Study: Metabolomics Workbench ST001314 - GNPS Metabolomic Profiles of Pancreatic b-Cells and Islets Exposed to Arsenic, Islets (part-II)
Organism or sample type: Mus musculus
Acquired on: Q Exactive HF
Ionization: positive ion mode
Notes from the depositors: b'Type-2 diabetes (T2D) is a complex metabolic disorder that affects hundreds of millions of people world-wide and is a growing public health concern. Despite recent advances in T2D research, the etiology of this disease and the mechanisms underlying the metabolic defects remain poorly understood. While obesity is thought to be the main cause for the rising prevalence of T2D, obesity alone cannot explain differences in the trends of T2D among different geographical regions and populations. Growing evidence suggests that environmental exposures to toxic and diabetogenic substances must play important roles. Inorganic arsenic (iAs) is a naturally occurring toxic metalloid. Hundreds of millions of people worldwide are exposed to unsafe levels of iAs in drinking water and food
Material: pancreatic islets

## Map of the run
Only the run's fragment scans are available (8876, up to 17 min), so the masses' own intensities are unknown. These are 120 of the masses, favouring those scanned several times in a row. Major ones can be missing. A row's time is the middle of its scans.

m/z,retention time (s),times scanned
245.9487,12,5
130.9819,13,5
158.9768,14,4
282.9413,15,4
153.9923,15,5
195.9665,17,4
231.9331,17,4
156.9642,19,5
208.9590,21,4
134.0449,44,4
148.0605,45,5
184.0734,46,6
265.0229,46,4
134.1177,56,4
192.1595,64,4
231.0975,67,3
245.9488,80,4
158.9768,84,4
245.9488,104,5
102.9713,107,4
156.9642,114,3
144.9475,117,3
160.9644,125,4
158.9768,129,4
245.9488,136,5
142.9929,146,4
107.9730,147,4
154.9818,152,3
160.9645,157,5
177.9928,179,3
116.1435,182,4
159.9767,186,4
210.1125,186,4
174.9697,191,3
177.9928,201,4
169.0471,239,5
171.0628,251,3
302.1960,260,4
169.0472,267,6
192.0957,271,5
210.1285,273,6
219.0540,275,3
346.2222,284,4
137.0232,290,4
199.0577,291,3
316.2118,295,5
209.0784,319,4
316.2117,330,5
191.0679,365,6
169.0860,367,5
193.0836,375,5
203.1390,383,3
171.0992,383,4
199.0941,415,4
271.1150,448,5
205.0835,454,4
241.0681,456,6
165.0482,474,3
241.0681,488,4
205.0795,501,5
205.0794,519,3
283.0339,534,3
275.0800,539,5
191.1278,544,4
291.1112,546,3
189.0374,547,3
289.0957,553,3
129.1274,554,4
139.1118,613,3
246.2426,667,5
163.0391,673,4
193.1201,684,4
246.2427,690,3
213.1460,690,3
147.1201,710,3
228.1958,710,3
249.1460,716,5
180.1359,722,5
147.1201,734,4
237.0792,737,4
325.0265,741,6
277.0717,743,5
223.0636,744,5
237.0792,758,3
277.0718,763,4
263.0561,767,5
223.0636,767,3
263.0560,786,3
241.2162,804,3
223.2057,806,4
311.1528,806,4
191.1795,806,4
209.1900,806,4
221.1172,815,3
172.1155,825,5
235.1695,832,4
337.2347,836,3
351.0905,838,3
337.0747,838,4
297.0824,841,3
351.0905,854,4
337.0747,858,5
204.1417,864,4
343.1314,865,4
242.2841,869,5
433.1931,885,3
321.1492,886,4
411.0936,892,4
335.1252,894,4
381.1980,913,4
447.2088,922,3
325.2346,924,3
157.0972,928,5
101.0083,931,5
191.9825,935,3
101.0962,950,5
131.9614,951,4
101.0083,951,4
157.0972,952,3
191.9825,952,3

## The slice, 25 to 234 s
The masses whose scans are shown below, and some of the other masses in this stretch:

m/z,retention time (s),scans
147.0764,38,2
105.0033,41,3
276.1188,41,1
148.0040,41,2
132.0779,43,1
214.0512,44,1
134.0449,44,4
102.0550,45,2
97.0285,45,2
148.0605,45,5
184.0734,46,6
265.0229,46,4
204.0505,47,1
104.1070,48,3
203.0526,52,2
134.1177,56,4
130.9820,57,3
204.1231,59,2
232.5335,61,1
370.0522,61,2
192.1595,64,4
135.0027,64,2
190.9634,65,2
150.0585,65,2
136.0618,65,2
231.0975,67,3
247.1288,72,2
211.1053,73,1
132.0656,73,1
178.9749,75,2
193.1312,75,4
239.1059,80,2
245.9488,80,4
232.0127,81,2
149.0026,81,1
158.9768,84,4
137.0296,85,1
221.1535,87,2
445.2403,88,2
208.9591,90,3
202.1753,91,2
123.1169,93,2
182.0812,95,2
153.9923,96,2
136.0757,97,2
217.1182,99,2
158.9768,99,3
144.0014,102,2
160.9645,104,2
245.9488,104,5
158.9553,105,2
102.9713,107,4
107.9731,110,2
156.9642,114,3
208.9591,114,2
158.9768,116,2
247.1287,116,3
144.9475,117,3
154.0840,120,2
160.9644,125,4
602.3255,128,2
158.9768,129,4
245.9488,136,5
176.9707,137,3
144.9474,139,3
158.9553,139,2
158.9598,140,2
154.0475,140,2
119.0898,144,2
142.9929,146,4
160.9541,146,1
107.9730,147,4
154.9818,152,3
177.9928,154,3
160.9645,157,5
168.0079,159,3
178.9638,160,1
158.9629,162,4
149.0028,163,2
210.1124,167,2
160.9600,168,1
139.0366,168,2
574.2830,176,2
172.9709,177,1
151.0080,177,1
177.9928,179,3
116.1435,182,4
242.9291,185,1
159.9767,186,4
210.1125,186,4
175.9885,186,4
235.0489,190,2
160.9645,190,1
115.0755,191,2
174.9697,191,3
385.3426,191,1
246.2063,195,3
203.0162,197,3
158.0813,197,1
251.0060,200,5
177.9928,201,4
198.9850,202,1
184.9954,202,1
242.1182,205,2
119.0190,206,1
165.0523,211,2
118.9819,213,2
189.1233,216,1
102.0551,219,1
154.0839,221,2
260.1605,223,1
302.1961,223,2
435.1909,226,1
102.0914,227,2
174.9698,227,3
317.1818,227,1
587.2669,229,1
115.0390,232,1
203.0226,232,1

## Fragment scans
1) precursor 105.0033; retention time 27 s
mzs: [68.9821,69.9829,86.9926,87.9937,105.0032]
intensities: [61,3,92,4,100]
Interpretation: Likely magnesium adduct ion: MgCH5O4+. A better scan would help confirm this. Confidence 0.90.

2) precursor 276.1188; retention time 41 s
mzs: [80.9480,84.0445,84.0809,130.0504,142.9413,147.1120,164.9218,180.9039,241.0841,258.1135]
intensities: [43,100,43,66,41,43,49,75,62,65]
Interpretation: Best ion formula, uncertain: C10H18N3O6+.

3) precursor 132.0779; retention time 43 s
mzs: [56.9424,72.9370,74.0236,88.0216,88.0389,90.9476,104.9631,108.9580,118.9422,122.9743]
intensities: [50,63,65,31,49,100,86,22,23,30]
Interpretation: Not annotated.

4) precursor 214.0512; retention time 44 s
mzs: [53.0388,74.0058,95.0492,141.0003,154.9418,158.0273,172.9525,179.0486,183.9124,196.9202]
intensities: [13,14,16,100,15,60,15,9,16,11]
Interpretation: No annotation.

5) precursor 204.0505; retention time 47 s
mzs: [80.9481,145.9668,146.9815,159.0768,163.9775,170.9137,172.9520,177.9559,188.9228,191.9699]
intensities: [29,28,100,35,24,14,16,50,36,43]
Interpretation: Not annotated.

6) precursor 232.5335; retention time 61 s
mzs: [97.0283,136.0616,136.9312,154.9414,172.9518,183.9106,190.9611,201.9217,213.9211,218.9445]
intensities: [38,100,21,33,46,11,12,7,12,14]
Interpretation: Reads as inorganic or metal-containing ion. Confidence 0.80.

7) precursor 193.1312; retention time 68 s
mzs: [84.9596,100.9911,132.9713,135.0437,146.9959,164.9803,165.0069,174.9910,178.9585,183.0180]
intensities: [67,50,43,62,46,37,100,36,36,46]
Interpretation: No confident match or formula.

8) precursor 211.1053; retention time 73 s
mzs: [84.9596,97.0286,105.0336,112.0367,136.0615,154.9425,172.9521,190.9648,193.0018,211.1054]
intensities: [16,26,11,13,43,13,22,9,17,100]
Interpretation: The ion is C8H16N2NaO3+. This ion alone may not settle the call.

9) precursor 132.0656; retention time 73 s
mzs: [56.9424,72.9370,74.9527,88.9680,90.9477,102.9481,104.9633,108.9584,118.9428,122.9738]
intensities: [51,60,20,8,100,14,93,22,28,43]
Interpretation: Reads as inorganic or metal-containing ion. Confidence 0.80.

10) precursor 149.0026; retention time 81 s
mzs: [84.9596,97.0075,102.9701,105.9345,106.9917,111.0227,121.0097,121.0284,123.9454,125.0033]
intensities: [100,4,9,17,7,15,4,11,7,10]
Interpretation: Likely calcium adduct ion: CaC5H5N2O+. Confidence 0.62.

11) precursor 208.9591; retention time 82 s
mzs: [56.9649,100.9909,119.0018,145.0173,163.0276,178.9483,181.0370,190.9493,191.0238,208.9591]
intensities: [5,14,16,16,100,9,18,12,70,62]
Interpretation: Reads as inorganic or metal-containing ion. A better scan would help confirm this. Confidence 0.78.

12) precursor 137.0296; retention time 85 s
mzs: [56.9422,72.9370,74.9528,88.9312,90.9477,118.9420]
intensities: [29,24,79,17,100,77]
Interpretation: Reads as inorganic or metal-containing ion. Confidence 0.80.

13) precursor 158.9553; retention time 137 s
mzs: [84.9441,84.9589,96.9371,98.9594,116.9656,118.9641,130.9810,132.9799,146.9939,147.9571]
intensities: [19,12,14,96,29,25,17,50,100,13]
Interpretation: Reads as inorganic or metal-containing ion. Confidence 0.80.

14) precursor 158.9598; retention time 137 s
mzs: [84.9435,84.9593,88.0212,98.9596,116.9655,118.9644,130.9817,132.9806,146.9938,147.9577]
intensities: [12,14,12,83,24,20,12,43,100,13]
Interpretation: Reads as inorganic or metal-containing ion. Confidence 0.80.

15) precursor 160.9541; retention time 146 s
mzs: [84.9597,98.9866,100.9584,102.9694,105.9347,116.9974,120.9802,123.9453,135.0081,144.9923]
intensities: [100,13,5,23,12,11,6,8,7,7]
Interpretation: Reads as inorganic or metal-containing ion. Confidence 0.80.

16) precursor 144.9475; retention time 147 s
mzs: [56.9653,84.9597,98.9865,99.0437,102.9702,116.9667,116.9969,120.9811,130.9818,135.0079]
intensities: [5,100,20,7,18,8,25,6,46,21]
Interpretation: Reads as inorganic or metal-containing ion. Confidence 0.80.

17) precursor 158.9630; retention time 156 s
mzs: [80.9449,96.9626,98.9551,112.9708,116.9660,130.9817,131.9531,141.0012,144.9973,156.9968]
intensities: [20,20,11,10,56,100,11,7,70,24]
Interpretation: Reads as salt cluster ion. Confidence 0.80.

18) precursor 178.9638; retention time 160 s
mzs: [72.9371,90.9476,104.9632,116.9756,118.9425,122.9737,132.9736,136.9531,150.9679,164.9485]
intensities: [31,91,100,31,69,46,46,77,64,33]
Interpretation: Reads as inorganic or metal-containing ion. Confidence 0.80.

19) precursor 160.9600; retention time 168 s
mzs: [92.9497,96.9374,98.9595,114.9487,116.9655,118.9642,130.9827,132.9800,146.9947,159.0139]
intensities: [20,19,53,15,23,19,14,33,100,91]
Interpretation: Reads as inorganic or metal-containing ion. Confidence 0.80.

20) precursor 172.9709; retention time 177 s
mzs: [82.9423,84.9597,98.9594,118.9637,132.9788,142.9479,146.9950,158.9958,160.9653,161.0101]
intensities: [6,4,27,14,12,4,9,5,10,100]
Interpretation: Reads as inorganic or metal-containing ion. Confidence 0.80.

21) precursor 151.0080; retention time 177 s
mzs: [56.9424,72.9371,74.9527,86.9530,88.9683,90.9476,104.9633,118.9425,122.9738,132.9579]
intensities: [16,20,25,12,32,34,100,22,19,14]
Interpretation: Reads as inorganic or metal-containing ion. Confidence 0.80.

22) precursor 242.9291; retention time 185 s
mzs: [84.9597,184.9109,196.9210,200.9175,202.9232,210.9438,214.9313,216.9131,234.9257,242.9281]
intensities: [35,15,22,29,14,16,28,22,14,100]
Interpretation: Reads as inorganic or metal-containing ion. Confidence 0.80.

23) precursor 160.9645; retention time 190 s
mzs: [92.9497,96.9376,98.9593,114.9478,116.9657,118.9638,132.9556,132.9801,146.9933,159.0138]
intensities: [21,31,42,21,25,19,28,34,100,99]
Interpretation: Reads as inorganic or metal-containing ion. Confidence 0.80.

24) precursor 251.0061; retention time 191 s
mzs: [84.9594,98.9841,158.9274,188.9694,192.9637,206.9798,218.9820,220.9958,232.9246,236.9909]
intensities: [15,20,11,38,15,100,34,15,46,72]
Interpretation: Reads as inorganic or metal-containing ion. Confidence 0.80.

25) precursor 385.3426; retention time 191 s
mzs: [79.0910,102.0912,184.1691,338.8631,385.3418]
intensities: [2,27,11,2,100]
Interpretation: Likely formula C22H44N2O3 ([M+H]+, ion C22H45N2O3+). Confidence 0.75.
Peaks: 102.0912: C5H12NO+; 184.1691: C11H22NO+; 385.3418: C22H45N2O3+ (precursor)
Ranked candidates for C22H44N2O3 [M+H]+: CC1CN(CC(C)C(C)COCC(C)C(C)CN2CCOC(C)C2)CCO1 0.27; something else 0.73

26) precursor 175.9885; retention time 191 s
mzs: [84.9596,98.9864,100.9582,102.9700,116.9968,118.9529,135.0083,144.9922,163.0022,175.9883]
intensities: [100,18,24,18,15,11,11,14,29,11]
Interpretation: Reads as inorganic or metal-containing ion. Confidence 0.80.

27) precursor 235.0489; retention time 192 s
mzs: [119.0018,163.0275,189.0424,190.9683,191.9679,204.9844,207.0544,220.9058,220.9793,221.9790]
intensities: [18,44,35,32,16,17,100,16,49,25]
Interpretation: Reads as metal adduct ion. Confidence 0.57.

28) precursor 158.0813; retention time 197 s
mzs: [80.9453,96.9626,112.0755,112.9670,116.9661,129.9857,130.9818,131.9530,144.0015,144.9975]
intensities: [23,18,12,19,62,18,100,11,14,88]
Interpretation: Losses from the precursor: CH2O2 to 112.0755.

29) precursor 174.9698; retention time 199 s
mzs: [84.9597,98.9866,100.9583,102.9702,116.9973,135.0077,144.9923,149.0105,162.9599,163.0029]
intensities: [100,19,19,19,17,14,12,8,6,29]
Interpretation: Reads as inorganic or metal-containing ion. Confidence 0.80.

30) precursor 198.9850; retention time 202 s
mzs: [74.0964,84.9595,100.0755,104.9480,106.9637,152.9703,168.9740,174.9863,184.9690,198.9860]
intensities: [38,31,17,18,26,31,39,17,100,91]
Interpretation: Reads as inorganic or metal-containing ion. Confidence 0.80.

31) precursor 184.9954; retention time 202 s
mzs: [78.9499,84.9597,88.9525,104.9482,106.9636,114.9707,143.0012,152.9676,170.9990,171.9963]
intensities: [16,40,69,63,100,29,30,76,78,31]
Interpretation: Reads as inorganic or metal-containing ion. Confidence 0.80.

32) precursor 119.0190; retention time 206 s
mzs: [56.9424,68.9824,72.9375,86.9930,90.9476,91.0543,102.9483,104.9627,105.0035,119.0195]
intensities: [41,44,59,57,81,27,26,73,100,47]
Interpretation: Losses from the precursor: CH4O to 86.9930.

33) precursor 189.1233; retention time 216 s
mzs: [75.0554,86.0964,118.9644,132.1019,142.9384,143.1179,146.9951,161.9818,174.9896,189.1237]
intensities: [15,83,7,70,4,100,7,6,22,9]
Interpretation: Likely Gly-Leu, CC(C)CC(NC(=O)CN)C(=O)O or a close isomer (C8H16N2O3, [M+H]+). Confidence 0.79.
Peaks: 75.0554: C2H7N2O+ (loss of C6H10O2); 86.0964: C5H12N+ (loss of C3H5NO3); 132.1019: C6H14NO2+ (loss of C2H3NO); 143.1179: C7H15N2O+ (loss of CH2O2); 189.1237: C8H17N2O3+ (precursor)

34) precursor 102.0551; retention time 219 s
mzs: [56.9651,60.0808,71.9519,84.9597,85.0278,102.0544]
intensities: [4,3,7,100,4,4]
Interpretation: The ion is C4H8NO2+. Much of the strong signal is not assigned to this ion.

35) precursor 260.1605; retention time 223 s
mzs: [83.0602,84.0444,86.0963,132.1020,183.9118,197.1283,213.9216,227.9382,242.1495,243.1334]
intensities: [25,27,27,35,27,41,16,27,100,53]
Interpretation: Likely formula C11H21N3O4 ([M+H]+, ion C11H22N3O4+). Confidence 0.90.
Peaks: 83.0602: C4H7N2+ (loss of C7H15NO4); 84.0444: C4H6NO+ (loss of C7H16N2O3); 86.0963: C5H12N+ (loss of C6H10N2O4); 132.1020: C6H14NO2+ (loss of C5H8N2O2); 197.1283: C10H17N2O2+ (loss of CH5NO2); 242.1495: C11H20N3O3+ (loss of H2O); 243.1334: C11H19N2O4+ (loss of NH3)

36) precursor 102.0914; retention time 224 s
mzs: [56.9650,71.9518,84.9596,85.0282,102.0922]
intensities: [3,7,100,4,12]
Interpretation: Best ion formula, uncertain: C5H12NO+. May be an in-source fragment. Much of the strong signal is not assigned to this ion.

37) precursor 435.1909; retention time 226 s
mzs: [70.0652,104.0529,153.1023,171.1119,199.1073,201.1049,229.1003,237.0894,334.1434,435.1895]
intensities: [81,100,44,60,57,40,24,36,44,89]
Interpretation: Likely formula C17H30N4O7S ([M+H]+, ion C17H31N4O7S+). Confidence 1.00. Class: Polypeptides.
Peaks: 70.0652: C4H8N+; 104.0529: C4H10NS+; 153.1023: C8H13N2O+; 171.1119: C8H15N2O2+; 199.1073: C9H15N2O3+; 201.1049: C9H17N2OS+; 229.1003: C10H17N2O2S+; 334.1434: C13H24N3O5S+ (loss of C4H7NO2); 435.1895: C17H31N4O7S+ (precursor)
Ranked candidates for C17H30N4O7S [M+H]+: CSCCC(NC(=O)C1CCCN1C(=O)C(N)C(C)O)C(=O)NC(CO)C(=O)O (in silico) 0.22; something else 0.78

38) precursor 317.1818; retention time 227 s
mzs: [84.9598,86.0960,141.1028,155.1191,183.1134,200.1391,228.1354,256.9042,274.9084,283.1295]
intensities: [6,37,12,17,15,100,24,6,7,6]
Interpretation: Likely formula C13H24N4O5 ([M+H]+, ion C13H25N4O5+). Confidence 0.95.
Peaks: 86.0960: C5H12N+; 141.1028: C7H13N2O+ (loss of C6H12N2O4); 183.1134: C9H15N2O2+ (loss of C4H10N2O3); 200.1391: C9H18N3O2+ (loss of C4H7NO3)

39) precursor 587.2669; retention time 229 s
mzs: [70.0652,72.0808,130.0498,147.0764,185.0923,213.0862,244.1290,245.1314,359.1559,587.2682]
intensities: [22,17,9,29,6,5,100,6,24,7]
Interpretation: Likely formula C24H38N6O11 ([M+H]+, ion C24H39N6O11+). Confidence 0.99. Class: Polypeptides.
Peaks: 70.0652: C4H8N+; 72.0808: C4H10N+; 130.0498: C5H8NO3+; 147.0764: C5H11N2O3+; 185.0923: C8H13N2O3+; 213.0862: C9H13N2O4+; 244.1290: C10H18N3O4+; 359.1559: C14H23N4O7+; 587.2682: C24H39N6O11+ (precursor)
Ranked candidates for C24H38N6O11 [M+H]+: CC(C)C(N)C(=O)NC(CCC(=O)O)C(=O)NC(CC(=O)O)C(=O)N1CCCC1C(=O)NC(CCC(N)=O)C(=O)O (in silico) 0.13; something else 0.87

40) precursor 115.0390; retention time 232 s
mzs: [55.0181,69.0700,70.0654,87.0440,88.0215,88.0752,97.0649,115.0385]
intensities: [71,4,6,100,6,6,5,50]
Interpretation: The ion is C5H7O3+. Confidence 1.00.
Peaks: 55.0181: C3H3O+ (loss of C2H4O2); 87.0440: C4H7O2+ (loss of CO); 115.0385: C5H7O3+ (precursor)
Ranked candidates for C5H8O4 [M+H-H2O]+: Glutaric acid, O=C(O)CCCC(=O)O 0.18; 4-Methoxy-4-oxobutanoic acid, COC(=O)CCC(=O)O 0.05; something else 0.77

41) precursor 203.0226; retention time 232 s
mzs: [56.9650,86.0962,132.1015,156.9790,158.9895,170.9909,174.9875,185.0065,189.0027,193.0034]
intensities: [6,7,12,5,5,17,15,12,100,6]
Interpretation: No annotation.

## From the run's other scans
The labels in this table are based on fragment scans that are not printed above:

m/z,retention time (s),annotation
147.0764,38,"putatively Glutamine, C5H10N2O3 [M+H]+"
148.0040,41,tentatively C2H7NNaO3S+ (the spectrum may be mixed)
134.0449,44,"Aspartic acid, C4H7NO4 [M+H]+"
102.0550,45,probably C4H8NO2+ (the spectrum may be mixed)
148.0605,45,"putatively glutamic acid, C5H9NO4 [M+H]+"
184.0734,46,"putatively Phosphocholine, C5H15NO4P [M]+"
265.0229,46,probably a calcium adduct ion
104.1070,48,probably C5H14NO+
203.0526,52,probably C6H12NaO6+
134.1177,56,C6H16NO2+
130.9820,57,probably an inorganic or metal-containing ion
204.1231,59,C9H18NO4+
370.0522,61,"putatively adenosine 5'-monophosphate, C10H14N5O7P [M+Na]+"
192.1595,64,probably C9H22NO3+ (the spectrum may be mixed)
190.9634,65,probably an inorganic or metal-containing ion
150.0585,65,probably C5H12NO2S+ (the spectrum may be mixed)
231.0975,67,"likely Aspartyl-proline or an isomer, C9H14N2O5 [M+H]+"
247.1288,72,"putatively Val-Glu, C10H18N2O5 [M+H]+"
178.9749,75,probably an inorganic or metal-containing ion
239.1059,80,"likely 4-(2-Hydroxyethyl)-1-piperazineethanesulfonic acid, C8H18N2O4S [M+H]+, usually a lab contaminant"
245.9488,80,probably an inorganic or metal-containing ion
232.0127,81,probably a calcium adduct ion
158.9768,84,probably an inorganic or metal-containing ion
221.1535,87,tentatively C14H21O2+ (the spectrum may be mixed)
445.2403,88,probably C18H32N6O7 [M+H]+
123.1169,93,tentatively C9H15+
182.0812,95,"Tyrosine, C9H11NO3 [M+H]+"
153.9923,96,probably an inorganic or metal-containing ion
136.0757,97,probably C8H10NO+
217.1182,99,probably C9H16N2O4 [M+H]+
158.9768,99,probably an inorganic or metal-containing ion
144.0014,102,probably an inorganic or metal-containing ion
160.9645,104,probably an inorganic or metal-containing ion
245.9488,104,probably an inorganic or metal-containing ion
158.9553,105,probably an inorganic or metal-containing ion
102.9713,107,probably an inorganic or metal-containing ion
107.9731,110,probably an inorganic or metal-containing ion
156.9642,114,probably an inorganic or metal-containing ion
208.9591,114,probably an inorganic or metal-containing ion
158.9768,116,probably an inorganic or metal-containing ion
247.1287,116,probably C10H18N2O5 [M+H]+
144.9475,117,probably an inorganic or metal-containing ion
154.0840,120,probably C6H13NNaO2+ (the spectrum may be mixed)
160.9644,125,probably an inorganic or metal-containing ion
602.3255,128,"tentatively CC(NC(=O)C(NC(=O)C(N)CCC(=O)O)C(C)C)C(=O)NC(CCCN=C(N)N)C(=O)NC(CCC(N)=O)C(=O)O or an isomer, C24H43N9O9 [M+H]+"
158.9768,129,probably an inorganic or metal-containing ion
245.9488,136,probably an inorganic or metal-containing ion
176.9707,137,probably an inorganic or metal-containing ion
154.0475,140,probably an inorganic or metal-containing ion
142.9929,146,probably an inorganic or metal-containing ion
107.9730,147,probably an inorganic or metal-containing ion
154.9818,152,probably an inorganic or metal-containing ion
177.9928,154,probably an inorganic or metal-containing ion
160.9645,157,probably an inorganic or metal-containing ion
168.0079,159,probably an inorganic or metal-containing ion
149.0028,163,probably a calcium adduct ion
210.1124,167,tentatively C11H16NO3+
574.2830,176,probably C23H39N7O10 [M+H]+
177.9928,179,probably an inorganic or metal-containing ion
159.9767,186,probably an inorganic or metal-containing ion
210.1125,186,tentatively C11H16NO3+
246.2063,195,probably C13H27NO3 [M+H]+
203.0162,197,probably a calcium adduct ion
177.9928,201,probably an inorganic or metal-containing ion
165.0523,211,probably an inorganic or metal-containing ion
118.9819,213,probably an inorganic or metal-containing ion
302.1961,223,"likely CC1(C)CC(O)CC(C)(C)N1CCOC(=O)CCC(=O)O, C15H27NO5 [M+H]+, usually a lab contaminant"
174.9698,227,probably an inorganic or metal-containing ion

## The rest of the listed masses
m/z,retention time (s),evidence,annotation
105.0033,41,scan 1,probably a magnesium adduct ion
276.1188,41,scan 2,tentatively C10H18N3O6+
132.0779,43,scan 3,no label
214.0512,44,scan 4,no label
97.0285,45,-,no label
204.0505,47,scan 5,no label
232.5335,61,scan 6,probably an inorganic or metal-containing ion
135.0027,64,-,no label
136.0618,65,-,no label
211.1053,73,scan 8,probably C8H16N2NaO3+
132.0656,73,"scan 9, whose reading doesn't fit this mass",no label
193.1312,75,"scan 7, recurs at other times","no label (perhaps background, or a peak's tail)"
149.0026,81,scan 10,probably a calcium adduct ion
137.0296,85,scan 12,probably an inorganic or metal-containing ion
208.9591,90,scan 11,probably an inorganic or metal-containing ion
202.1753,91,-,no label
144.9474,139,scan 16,probably an inorganic or metal-containing ion
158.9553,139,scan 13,probably an inorganic or metal-containing ion
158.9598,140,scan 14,probably an inorganic or metal-containing ion
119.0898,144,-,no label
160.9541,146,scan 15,probably an inorganic or metal-containing ion
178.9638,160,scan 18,probably an inorganic or metal-containing ion
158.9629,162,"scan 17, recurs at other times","probably a salt cluster ion (perhaps background, or a peak's tail)"
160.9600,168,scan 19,probably an inorganic or metal-containing ion
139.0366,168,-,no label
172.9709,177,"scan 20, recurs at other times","probably an inorganic or metal-containing ion (perhaps background, or a peak's tail)"
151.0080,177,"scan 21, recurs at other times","probably an inorganic or metal-containing ion (perhaps background, or a peak's tail)"
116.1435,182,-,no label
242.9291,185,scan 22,probably an inorganic or metal-containing ion
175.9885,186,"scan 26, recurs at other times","probably an inorganic or metal-containing ion (perhaps background, or a peak's tail)"
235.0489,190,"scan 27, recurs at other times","probably a metal adduct ion (perhaps background, or a peak's tail)"
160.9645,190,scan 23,probably an inorganic or metal-containing ion
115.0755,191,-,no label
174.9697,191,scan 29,probably an inorganic or metal-containing ion
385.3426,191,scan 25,probably C22H44N2O3 [M+H]+
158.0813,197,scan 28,no label
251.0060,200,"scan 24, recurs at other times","probably an inorganic or metal-containing ion (perhaps background, or a peak's tail)"
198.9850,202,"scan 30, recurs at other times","probably an inorganic or metal-containing ion (perhaps background, or a peak's tail)"
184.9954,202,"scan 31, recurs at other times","probably an inorganic or metal-containing ion (perhaps background, or a peak's tail)"
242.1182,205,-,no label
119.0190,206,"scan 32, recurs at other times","no label (perhaps background, or a peak's tail)"
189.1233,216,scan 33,"likely Gly-Leu or an isomer, C8H16N2O3 [M+H]+"
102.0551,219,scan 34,probably C4H8NO2+ (the spectrum may be mixed)
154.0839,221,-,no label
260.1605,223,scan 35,probably C11H21N3O4 [M+H]+
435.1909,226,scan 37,probably C17H30N4O7S [M+H]+
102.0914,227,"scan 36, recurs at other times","tentatively C5H12NO+ (the spectrum may be mixed) (perhaps background, or a peak's tail)"
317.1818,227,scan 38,probably C13H24N4O5 [M+H]+
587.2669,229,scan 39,probably C24H38N6O11 [M+H]+
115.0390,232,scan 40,C5H7O3+
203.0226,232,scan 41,no label